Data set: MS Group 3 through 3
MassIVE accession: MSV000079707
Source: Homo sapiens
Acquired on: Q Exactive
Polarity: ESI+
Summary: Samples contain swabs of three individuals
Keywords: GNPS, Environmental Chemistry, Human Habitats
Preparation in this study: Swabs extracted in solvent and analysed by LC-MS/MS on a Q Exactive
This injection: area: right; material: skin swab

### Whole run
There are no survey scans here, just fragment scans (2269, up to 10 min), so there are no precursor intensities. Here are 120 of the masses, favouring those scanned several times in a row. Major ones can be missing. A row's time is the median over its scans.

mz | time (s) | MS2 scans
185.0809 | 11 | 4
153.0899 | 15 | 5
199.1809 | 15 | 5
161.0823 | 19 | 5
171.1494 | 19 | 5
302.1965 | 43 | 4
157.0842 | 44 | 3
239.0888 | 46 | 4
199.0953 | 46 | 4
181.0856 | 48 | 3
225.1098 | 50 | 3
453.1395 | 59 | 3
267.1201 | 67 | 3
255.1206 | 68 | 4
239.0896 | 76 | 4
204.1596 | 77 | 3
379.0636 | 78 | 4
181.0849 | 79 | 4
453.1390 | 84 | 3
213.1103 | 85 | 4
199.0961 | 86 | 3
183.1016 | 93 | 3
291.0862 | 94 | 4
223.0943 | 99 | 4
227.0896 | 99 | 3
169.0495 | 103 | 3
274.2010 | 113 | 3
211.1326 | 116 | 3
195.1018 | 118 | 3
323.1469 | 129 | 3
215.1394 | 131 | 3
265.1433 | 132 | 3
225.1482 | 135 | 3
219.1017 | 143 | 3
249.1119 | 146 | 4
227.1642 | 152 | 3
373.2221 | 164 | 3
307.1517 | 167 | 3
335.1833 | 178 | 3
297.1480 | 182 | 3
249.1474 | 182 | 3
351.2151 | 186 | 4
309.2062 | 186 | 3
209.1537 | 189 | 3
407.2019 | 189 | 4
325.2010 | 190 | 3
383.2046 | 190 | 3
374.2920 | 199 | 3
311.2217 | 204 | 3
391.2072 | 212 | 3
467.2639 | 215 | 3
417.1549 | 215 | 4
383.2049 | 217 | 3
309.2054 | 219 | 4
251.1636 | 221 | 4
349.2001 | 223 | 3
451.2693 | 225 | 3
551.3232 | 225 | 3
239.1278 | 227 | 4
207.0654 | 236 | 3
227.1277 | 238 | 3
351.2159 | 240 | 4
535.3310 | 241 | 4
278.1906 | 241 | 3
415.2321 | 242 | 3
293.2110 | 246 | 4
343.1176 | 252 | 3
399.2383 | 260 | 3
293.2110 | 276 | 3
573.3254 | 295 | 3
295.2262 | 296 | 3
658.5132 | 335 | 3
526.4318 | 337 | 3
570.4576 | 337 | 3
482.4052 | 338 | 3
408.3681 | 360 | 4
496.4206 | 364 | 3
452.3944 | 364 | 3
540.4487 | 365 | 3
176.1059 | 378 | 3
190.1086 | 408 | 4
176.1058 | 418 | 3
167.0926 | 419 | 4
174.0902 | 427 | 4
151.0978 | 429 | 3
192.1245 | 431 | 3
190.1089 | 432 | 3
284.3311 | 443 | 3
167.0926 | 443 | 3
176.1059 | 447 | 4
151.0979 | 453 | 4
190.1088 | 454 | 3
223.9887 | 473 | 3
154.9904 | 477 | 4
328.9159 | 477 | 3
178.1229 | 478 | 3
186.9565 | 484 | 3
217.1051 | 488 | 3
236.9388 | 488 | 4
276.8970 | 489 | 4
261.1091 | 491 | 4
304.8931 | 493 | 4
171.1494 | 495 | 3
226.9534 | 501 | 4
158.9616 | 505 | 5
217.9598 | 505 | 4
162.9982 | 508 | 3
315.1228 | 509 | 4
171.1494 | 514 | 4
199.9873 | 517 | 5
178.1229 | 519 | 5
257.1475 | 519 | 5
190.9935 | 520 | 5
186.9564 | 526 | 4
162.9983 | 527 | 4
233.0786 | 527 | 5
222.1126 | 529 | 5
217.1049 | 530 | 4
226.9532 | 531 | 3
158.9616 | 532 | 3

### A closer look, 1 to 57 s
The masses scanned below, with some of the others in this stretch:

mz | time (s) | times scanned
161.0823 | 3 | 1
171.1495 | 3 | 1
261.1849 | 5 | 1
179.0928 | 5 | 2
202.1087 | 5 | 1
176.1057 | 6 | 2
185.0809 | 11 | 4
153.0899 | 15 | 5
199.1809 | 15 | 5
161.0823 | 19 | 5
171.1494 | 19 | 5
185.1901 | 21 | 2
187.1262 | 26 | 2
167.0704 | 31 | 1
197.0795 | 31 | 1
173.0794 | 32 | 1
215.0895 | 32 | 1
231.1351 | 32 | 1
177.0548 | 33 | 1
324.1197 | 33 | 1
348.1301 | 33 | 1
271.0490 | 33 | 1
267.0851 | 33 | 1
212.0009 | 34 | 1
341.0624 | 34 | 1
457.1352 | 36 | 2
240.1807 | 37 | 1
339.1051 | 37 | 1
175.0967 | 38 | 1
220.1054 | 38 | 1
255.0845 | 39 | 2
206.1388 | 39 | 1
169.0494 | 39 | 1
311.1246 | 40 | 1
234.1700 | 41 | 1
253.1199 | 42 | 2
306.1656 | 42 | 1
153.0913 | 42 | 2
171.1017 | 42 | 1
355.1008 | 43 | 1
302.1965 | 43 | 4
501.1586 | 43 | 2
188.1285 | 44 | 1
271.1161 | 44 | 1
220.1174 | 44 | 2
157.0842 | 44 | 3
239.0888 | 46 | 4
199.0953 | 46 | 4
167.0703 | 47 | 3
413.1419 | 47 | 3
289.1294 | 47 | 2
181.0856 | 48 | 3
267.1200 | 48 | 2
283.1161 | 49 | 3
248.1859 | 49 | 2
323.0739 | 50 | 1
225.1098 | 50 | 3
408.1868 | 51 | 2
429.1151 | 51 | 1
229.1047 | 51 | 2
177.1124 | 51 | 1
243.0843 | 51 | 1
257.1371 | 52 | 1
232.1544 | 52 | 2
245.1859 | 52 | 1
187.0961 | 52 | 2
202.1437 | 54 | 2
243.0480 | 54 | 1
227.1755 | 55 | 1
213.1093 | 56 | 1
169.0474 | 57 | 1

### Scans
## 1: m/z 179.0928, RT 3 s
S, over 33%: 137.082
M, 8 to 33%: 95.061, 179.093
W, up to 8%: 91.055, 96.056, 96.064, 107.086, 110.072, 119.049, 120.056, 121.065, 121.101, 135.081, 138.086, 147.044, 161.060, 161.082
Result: The ion is C8H11N4O+.
Peaks: 179.093 C8H11N4O+ precursor; 137.082 C6H9N4+; 95.061 C5H7N2+

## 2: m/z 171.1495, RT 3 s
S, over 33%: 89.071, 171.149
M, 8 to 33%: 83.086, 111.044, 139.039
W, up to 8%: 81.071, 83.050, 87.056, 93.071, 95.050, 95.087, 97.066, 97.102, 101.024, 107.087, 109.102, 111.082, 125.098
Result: Ion C9H19N2O+, likely [M+H]+ of C9H18N2O; structure open.
Ranked candidates for C9H18N2O [M+H]+: 3-Cyclohexyl-1,1-dimethylurea, CN(C)C(=O)NC1CCCCC1: 0.25; 1-Cyclohexyl-3-ethylurea, CCNC(=O)NC1CCCCC1: 0.05; other: 0.70
Peaks: 171.149 C9H19N2O+ precursor; 97.102 C7H13+; 89.071 C3H9N2O+; 83.086 C6H11+

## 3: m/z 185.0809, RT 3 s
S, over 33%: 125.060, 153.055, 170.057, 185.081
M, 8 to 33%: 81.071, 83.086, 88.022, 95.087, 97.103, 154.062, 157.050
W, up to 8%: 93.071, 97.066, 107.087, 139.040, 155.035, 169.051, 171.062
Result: Ion C9H13O4+, likely [M+H]+ of C9H12O4; structure open. Class: Phenols.
Peaks: 185.081 C9H13O4+ precursor; 170.057 C8H10O4+•; 157.050 C7H9O4+; 154.062 C8H10O3+•; 153.055 C8H9O3+; 125.060 C7H9O2+; 83.086 C6H11+

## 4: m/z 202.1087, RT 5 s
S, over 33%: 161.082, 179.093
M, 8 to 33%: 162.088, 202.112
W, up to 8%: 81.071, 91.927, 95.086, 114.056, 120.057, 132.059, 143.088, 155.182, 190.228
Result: The ion is C10H12N5+.
Peaks: 161.082 C8H9N4+

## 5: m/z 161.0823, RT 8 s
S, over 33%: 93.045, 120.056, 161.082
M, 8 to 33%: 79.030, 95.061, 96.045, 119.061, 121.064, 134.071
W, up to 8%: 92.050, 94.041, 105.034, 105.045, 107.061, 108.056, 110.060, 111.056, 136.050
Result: The ion is C8H9N4+.
Peaks: 161.082 C8H9N4+ precursor; 134.071 C7H8N3+; 121.064 C6H7N3+•; 120.056 C6H6N3+; 119.061 C7H7N2+; 108.056 C5H6N3+; 107.061 C6H7N2+; 95.061 C5H7N2+; 93.045 C5H5N2+; 92.050 C6H6N+; 79.030 C4H3N2+

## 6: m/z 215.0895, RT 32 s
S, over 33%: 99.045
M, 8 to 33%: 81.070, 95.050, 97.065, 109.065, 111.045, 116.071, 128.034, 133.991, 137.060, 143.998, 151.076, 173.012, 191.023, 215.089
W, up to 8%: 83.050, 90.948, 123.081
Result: Ion formula probably C8H16NaO5+. This spectrum alone may not be enough to confirm it.
Peaks: 215.089 C8H16NaO5+ precursor; 137.060 C8H9O2+; 111.045 C6H7O2+; 109.065 C7H9O+; 99.045 C5H7O2+; 97.065 C6H9O+; 95.050 C6H7O+; 83.050 C5H7O+; 81.070 C6H9+

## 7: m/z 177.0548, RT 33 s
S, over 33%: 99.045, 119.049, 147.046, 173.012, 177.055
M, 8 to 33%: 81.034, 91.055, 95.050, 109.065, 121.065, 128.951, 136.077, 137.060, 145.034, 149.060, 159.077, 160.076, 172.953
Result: Ion formula probably C10H9O3+.

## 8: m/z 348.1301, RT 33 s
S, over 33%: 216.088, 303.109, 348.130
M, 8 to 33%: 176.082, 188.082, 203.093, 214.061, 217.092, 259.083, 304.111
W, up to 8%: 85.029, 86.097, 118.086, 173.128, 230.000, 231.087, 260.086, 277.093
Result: Kinetin Riboside, OCC1OC(n2cnc3c(NCc4ccco4)ncnc32)C(O)C1O or a close isomer (C15H17N5O5, [M+H]+).
Ranked candidates for C15H17N5O5 [M+H]+: Kinetin Riboside, OCC1OC(n2cnc3c(NCc4ccco4)ncnc32)C(O)C1O: 0.48; CC#Cc1nc(N)c2c(C(N)=O)cn(C3OC(CO)C(O)C3O)c2n1: 0.06; other: 0.46
Peaks: 348.130 C15H18N5O5+ precursor; 303.109 C14H15N4O4+; 277.093 C12H13N4O4+; 259.083 C12H11N4O3+; 216.088 C10H10N5O+; 214.061 C11H8N3O2+; 188.082 C10H10N3O+; 176.082 C9H10N3O+; 118.086 C5H12NO2+; 86.097 C5H12N+

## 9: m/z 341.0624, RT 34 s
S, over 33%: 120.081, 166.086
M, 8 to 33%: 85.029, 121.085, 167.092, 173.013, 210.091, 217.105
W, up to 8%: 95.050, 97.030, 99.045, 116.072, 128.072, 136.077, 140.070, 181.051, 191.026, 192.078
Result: Low-mass fragments fit 120.081 C8H10N+, 85.029 C4H5O2+.

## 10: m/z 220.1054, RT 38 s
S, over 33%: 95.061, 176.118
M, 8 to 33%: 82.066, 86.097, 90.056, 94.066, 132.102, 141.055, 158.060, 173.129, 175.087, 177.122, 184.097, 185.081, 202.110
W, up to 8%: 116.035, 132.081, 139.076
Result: Low-mass fragments fit 141.055 C7H9O3+, 95.061 C5H7N2+, 94.066 C6H8N+, 90.056 C3H8NO2+, 86.097 C5H12N+, 82.066 C5H8N+.

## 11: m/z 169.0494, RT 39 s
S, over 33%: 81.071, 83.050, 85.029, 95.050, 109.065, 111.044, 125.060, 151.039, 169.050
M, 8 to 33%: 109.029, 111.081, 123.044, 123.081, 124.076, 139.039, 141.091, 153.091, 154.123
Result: The ion is C8H9O4+.
Peaks: 169.050 C8H9O4+ precursor; 151.039 C8H7O3+; 139.039 C7H7O3+; 125.060 C7H9O2+; 123.044 C7H7O2+; 111.044 C6H7O2+; 109.029 C6H5O2+; 95.050 C6H7O+; 85.029 C4H5O2+; 83.050 C5H7O+; 81.071 C6H9+

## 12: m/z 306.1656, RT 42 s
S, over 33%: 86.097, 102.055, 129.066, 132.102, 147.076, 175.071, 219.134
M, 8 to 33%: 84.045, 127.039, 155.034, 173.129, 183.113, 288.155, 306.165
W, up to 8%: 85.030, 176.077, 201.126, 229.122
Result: Ion C12H24N3O6+, likely [M+H]+ of C12H23N3O6; structure open. Class: Polypeptides.
Ranked candidates for C12H23N3O6 [M+H]+: Ser-Ser-Leu, CC(C)CC(NC(=O)C(CO)NC(=O)C(N)CO)C(=O)O: 0.49; Ser-Ser-Ile, CCC(C)C(NC(=O)C(CO)NC(=O)C(N)CO)C(=O)O: 0.10; other: 0.41
Peaks: 306.165 C12H24N3O6+ precursor; 288.155 C12H22N3O5+; 219.134 C9H19N2O4+; 183.113 C9H15N2O2+; 175.071 C6H11N2O4+; 173.129 C8H17N2O2+; 155.034 C7H7O4+; 147.076 C5H11N2O3+; 132.102 C6H14NO2+; 129.066 C5H9N2O2+; 127.039 C6H7O3+; 102.055 C4H8NO2+; 86.097 C5H12N+; 84.045 C4H6NO+

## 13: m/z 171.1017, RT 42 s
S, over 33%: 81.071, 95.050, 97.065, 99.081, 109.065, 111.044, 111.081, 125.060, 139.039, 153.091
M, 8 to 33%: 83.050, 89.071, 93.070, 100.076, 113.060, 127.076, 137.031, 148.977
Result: Ion C9H15O3+, likely [M+H]+ of C9H14O3; structure open.
Ranked candidates for C9H14O3 [M+H]+: 4-hydroxybut-2-enyl 2-methylbut-2-enoate, CC=C(C)C(=O)OCC=CCO: 0.11; other: 0.89
Peaks: 153.091 C9H13O2+; 127.076 C7H11O2+; 125.060 C7H9O2+; 113.060 C6H9O2+; 111.081 C7H11O+; 111.044 C6H7O2+; 109.065 C7H9O+; 99.081 C6H11O+; 97.065 C6H9O+; 95.050 C6H7O+; 93.070 C7H9+; 83.050 C5H7O+; 81.071 C6H9+

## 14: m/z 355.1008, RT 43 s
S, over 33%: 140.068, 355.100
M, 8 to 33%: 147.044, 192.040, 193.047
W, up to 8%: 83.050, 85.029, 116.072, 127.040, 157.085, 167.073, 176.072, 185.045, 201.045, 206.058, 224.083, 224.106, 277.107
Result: Unassigned.

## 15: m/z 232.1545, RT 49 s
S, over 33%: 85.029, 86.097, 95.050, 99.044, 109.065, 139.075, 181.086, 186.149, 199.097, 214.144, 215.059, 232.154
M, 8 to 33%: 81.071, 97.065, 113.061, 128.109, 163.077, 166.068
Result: The ion is C11H22NO4+.

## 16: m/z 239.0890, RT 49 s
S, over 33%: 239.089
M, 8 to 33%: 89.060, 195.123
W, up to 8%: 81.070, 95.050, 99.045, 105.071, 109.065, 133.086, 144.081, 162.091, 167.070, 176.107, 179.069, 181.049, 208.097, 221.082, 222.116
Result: Mass differences fit C2H4O2 to 179.069. Low-mass fragments fit 144.081 C10H10N+, 133.086 C6H13O3+, 109.065 C7H9O+, 95.050 C6H7O+, 89.060 C4H9O2+, 81.070 C6H9+.

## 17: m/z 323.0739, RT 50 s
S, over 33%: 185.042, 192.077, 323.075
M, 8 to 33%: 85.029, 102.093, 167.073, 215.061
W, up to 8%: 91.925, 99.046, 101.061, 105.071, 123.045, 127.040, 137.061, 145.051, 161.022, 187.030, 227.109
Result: Ion formula probably C13H16NaO8+.
Peaks: 323.075 C13H16NaO8+ precursor; 185.042 C6H10NaO5+; 161.022 C7H6NaO3+; 85.029 C4H5O2+

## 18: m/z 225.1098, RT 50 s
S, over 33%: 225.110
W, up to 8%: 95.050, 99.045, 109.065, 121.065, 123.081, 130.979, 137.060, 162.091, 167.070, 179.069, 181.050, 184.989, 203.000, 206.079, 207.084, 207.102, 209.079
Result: Ion formula probably C10H18NaO4+. This scan alone may not settle the call.

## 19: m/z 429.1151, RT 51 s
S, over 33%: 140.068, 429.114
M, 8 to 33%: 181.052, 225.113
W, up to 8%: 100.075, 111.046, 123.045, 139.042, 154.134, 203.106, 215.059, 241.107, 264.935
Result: Ion formula probably C17H26KO10+. This ion alone may not settle the call. Much of the strong signal is not assigned to this ion.

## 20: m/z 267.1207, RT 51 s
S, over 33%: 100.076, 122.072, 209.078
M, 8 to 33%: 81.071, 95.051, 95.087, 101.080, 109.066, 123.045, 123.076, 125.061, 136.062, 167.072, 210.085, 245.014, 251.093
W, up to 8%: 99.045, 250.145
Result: Low-mass fragments fit 136.062 C5H6N5+, 122.072 C6H8N3+, 100.076 C5H10NO+.

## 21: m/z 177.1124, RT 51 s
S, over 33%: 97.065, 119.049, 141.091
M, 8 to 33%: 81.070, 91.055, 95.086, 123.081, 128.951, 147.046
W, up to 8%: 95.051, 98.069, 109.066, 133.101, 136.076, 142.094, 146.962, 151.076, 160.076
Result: Ion C8H17O4+, likely [M+H]+ of C8H16O4; structure open.
Ranked candidates for C8H16O4 [M+H]+: CC(O)C1(O)CCC(O)OC1C (in silico): 0.18; 2,3-Dihydropyrenophorolic acid, CC(O)CCC(O)CCC(=O)O: 0.04; other: 0.78
Peaks: 141.091 C8H13O2+; 109.066 C7H9O+; 97.065 C6H9O+; 95.086 C7H11+; 91.055 C7H7+; 81.070 C6H9+

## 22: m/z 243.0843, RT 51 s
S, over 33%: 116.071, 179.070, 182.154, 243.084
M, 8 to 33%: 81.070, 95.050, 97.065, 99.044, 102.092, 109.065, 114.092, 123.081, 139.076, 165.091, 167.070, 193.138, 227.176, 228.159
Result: Low-mass fragments fit 99.044 C5H7O2+, 97.065 C6H9O+, 81.070 C6H9+.

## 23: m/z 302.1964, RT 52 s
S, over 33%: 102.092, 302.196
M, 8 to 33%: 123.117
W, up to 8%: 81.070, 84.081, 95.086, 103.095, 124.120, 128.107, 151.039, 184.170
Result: Tentatively CC1(C)CC(OC(=O)CCC(=O)O)CC(C)(C)N1CCO (C15H27NO5, [M+H]+).
Ranked candidates for C15H27NO5 [M+H]+: CC1(C)CC(OC(=O)CCC(=O)O)CC(C)(C)N1CCO: 0.66; CC1(C)CC(O)CC(C)(C)N1CCOC(=O)CCC(=O)O: 0.05; CCON1C(C)(C)CC(OC(=O)CCC(=O)O)CC1(C)C: 0.04; CC(O)N1C(C)(C)CC(OC(=O)CCC(=O)O)CC1(C)C: 0.03; other: 0.22
Peaks: 302.196 C15H28NO5+ precursor; 123.117 C9H15+; 102.092 C5H12NO+; 81.070 C6H9+

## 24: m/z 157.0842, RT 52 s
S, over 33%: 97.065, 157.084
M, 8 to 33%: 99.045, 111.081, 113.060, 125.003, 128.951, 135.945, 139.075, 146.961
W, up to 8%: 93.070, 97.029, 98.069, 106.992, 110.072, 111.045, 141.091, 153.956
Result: Ion formula probably C6H14NaO3+. This spectrum alone may not be enough to confirm it.
Peaks: 157.084 C6H14NaO3+ precursor; 97.065 C6H9O+

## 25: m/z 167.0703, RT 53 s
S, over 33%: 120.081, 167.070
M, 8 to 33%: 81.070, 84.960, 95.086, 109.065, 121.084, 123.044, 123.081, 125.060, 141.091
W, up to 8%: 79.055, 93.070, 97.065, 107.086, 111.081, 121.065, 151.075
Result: Mass differences fit C2H2O to 125.060, CH2O2 to 121.065, C2H2O3 to 93.070, C3H2O3 to 81.070. Low-mass fragments fit 125.060 C7H9O2+, 123.044 C7H7O2+, 121.065 C8H9O+, 111.081 C7H11O+, 109.065 C7H9O+, 107.086 C8H11+, 97.065 C6H9O+, 95.086 C7H11+, 93.070 C7H9+, 81.070 C6H9+, 79.055 C6H7+.

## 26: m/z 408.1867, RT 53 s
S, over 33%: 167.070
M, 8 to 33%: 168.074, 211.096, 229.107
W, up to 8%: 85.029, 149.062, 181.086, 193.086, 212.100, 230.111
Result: [M+NH4]+ of C17H26O10; a weak lead is COc1cc(CC(O)CO)cc(OC)c1OC1OC(CO)C(O)C(O)C1O or something close to it.
Peaks: 229.107 C11H17O5+; 211.096 C11H15O4+; 193.086 C11H13O3+; 167.070 C9H11O3+

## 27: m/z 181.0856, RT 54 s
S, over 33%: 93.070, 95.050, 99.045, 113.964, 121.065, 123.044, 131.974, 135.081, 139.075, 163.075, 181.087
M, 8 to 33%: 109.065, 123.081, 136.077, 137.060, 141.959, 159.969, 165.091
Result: The ion is C10H13O3+. This scan alone may not settle the call.
Peaks: 181.087 C10H13O3+ precursor; 163.075 C10H11O2+; 139.075 C8H11O2+; 137.060 C8H9O2+; 135.081 C9H11O+; 123.044 C7H7O2+; 121.065 C8H9O+; 109.065 C7H9O+; 99.045 C5H7O2+; 95.050 C6H7O+; 93.070 C7H9+

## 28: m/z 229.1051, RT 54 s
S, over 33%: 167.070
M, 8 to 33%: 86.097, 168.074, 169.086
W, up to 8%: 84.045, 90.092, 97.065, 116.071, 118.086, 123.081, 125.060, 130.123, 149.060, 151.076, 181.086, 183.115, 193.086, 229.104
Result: Low-mass fragments fit 86.097 C5H12N+.

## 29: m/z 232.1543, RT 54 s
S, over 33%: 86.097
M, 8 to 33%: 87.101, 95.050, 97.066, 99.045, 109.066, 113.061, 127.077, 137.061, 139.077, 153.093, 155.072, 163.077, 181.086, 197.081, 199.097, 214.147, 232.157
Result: The ion is C11H22NO4+. Class: Carboxylic acids and derivatives.
Peaks: 232.157 C11H22NO4+ precursor; 99.045 C5H7O2+; 95.050 C6H7O+; 86.097 C5H12N+

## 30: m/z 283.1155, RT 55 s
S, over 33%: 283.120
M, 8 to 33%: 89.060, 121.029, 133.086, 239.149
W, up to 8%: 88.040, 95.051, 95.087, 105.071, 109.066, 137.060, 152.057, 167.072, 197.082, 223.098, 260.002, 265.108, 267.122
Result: Low-mass fragments fit 133.086 C6H13O3+, 89.060 C4H9O2+, 88.040 C3H6NO2+.

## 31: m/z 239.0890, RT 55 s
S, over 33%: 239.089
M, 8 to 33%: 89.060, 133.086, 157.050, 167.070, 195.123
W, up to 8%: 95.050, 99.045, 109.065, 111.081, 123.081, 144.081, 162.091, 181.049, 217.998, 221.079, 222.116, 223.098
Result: Ion formula probably C10H16NaO5+. This spectrum alone may not be enough to confirm it.
Peaks: 239.089 C10H16NaO5+ precursor; 221.079 C10H14NaO4+; 167.070 C9H11O3+; 157.050 C7H9O4+; 133.086 C6H13O3+; 111.081 C7H11O+; 109.065 C7H9O+; 99.045 C5H7O2+; 95.050 C6H7O+; 89.060 C4H9O2+

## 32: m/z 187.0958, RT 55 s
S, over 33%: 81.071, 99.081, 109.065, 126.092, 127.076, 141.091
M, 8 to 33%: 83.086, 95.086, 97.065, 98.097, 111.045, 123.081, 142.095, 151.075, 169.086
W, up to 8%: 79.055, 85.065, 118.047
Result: Ion C9H15O4+, likely [M+H]+ of C9H14O4; structure open.
Peaks: 169.086 C9H13O3+; 151.075 C9H11O2+; 141.091 C8H13O2+; 127.076 C7H11O2+; 111.045 C6H7O2+; 109.065 C7H9O+; 99.081 C6H11O+; 97.065 C6H9O+; 95.086 C7H11+; 85.065 C5H9O+; 83.086 C6H11+; 81.071 C6H9+; 79.055 C6H7+

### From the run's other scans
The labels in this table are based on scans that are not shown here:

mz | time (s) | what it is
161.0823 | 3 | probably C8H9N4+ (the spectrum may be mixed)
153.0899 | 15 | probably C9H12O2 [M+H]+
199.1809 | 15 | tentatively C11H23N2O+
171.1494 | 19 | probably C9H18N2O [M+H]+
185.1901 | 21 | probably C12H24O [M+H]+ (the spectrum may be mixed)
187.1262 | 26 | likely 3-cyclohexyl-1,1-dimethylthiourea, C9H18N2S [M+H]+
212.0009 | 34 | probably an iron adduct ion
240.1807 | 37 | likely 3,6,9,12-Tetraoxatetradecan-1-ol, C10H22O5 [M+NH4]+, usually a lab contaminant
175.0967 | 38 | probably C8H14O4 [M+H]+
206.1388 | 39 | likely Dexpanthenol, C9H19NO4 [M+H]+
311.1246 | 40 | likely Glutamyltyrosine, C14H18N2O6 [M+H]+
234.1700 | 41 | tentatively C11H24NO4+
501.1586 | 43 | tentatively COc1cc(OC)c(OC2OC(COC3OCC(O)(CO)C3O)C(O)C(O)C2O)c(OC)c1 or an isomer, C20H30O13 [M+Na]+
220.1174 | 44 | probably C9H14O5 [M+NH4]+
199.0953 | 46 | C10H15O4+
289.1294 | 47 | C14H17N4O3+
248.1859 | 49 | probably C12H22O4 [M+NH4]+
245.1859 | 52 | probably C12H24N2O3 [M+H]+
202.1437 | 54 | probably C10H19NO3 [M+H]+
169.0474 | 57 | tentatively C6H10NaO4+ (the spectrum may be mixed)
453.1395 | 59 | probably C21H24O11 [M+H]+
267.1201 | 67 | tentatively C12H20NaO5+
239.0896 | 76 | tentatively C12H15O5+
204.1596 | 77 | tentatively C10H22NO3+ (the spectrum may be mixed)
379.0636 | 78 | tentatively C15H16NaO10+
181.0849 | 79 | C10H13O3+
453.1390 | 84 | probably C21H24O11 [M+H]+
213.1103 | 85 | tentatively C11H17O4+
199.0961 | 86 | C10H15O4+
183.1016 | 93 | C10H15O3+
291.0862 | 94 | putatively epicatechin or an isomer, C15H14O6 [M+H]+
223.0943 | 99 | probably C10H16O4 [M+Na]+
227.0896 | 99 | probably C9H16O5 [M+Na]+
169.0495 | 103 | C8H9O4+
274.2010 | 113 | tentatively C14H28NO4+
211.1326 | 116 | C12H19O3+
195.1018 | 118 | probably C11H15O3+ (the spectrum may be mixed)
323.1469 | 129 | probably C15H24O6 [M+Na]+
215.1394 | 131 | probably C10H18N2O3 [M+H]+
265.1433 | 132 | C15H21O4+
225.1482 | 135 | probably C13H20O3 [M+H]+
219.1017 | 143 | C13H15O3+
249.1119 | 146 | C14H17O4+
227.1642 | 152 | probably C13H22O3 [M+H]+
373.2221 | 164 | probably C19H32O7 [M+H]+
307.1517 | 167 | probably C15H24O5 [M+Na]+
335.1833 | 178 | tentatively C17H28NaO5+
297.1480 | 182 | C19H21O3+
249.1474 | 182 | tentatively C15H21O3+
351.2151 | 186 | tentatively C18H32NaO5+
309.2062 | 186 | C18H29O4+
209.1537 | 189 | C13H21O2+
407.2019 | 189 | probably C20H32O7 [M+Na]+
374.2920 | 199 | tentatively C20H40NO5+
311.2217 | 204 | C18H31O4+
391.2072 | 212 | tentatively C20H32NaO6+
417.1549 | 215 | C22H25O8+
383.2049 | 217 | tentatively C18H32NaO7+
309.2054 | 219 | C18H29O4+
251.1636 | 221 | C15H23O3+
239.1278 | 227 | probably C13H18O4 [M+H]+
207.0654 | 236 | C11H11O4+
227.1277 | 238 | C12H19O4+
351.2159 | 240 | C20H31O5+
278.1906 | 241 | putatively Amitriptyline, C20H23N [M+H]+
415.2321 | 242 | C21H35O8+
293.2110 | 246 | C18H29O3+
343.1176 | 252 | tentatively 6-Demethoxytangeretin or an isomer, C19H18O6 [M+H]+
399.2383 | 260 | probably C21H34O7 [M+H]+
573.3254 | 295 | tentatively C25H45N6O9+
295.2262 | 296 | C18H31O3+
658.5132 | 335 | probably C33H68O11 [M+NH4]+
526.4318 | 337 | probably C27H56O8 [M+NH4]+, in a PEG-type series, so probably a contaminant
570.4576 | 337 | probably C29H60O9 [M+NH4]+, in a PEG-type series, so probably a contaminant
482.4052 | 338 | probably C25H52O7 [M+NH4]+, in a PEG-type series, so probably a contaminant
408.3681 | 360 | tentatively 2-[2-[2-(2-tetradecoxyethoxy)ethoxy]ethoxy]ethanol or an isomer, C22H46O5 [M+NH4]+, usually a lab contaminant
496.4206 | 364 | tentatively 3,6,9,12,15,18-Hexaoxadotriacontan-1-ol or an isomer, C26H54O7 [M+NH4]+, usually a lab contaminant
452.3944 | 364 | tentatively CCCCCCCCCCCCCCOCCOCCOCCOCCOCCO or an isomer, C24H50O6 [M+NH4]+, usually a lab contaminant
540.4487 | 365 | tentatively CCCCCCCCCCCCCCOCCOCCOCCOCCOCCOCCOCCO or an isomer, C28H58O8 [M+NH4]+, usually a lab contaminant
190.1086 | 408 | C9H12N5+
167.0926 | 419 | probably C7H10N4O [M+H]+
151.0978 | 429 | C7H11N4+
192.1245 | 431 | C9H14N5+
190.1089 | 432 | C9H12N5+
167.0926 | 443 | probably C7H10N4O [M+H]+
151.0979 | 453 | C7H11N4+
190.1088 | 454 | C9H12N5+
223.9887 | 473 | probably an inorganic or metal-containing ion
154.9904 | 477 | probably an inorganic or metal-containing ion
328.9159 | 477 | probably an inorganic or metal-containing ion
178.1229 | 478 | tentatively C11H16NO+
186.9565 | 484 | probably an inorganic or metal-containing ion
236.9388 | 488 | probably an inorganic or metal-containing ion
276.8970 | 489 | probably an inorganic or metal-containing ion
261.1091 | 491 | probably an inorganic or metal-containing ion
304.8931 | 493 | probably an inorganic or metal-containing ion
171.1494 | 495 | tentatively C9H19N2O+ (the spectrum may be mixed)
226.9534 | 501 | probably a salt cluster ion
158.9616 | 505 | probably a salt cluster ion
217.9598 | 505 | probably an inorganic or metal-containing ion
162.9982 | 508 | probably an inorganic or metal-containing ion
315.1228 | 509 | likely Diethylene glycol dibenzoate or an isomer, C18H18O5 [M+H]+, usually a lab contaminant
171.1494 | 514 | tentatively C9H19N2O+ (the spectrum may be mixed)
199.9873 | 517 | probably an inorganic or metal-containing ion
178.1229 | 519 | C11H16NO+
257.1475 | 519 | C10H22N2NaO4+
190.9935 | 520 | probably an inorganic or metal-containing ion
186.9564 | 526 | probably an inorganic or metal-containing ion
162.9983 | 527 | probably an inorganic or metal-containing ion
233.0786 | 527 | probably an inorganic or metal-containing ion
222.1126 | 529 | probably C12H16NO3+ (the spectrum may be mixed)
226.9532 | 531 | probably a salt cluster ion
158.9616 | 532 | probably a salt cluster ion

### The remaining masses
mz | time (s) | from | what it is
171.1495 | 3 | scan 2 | probably C9H18N2O [M+H]+
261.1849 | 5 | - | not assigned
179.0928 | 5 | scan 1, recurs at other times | C8H11N4O+ (perhaps background, or a peak's tail)
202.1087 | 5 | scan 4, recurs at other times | C10H12N5+ (perhaps background, or a peak's tail)
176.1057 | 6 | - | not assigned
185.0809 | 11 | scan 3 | probably C9H12O4 [M+H]+
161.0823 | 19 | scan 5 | C8H9N4+
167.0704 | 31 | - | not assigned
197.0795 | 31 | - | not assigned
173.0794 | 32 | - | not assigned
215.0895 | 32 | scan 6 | tentatively C8H16NaO5+
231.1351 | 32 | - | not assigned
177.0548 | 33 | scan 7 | tentatively C10H9O3+
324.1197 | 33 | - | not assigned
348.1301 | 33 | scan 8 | Kinetin Riboside or an isomer, C15H17N5O5 [M+H]+
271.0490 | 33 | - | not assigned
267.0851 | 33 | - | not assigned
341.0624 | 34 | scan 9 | not assigned
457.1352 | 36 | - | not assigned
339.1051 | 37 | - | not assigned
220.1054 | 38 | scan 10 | not assigned
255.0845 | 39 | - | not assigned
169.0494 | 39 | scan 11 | C8H9O4+
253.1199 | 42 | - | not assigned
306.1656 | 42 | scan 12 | probably C12H23N3O6 [M+H]+
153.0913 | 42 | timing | probably [M+H-H2O]+ of the molecule that gives 171.1017 (C9H14O3)
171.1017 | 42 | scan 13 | probably C9H14O3 [M+H]+
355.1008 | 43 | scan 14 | not assigned
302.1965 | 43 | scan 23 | tentatively CC1(C)CC(OC(=O)CCC(=O)O)CC(C)(C)N1CCO, C15H27NO5 [M+H]+, usually a lab contaminant
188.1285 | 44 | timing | probably [M+NH4]+ of the molecule that gives 171.1017 (C9H14O3)
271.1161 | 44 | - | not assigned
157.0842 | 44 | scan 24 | tentatively C6H14NaO3+
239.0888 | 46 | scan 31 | tentatively C10H16NaO5+
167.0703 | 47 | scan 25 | not assigned
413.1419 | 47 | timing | probably [M+Na]+ of the molecule that gives 408.1868 (tentatively COc1cc(CC(O)CO)cc(OC)c1OC1OC(CO)C(O)C(O)C1O or an isomer)
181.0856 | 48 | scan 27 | probably C10H13O3+
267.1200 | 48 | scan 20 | not assigned
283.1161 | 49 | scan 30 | not assigned
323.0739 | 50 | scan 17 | tentatively C13H16NaO8+
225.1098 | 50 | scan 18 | tentatively C10H18NaO4+
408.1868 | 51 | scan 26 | tentatively COc1cc(CC(O)CO)cc(OC)c1OC1OC(CO)C(O)C(O)C1O or an isomer, C17H26O10 [M+NH4]+
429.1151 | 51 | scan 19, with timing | probably [M+K]+ of the molecule that gives 408.1868 (tentatively COc1cc(CC(O)CO)cc(OC)c1OC1OC(CO)C(O)C(O)C1O or an isomer)
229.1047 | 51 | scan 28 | not assigned
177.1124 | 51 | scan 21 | probably C8H16O4 [M+H]+
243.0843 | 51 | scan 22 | not assigned
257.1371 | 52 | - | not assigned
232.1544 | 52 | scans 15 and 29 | probably C11H22NO4+
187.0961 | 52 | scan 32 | probably C9H14O4 [M+H]+
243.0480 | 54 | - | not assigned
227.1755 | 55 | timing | probably [M+H-H2O]+ of the molecule that gives 245.1859 (C12H24N2O3)
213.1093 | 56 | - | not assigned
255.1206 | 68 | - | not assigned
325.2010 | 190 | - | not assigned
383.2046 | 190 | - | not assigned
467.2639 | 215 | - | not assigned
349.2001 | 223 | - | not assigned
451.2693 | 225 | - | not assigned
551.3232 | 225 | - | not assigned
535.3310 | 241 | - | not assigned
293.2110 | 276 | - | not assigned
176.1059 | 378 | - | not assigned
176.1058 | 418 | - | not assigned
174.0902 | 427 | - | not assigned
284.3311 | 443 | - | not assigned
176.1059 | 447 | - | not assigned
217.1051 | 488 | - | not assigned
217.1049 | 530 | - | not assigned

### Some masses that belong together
- At 42 s, 3 masses probably come from one molecule, C9H14O3: 171.1017 [M+H]+, 188.1285 [M+NH4]+ and 153.0913 [M+H-H2O]+.
- At 51 s, 3 masses probably come from one molecule, tentatively COc1cc(CC(O)CO)cc(OC)c1OC1OC(CO)C(O)C(O)C1O or an isomer (C17H26O10): 408.1868 [M+NH4]+, 413.1419 [M+Na]+ and 429.1151 [M+K]+.
- At 52 s, 2 masses probably come from one molecule, C12H24N2O3: 245.1859 [M+H]+ and 227.1755 [M+H-H2O]+.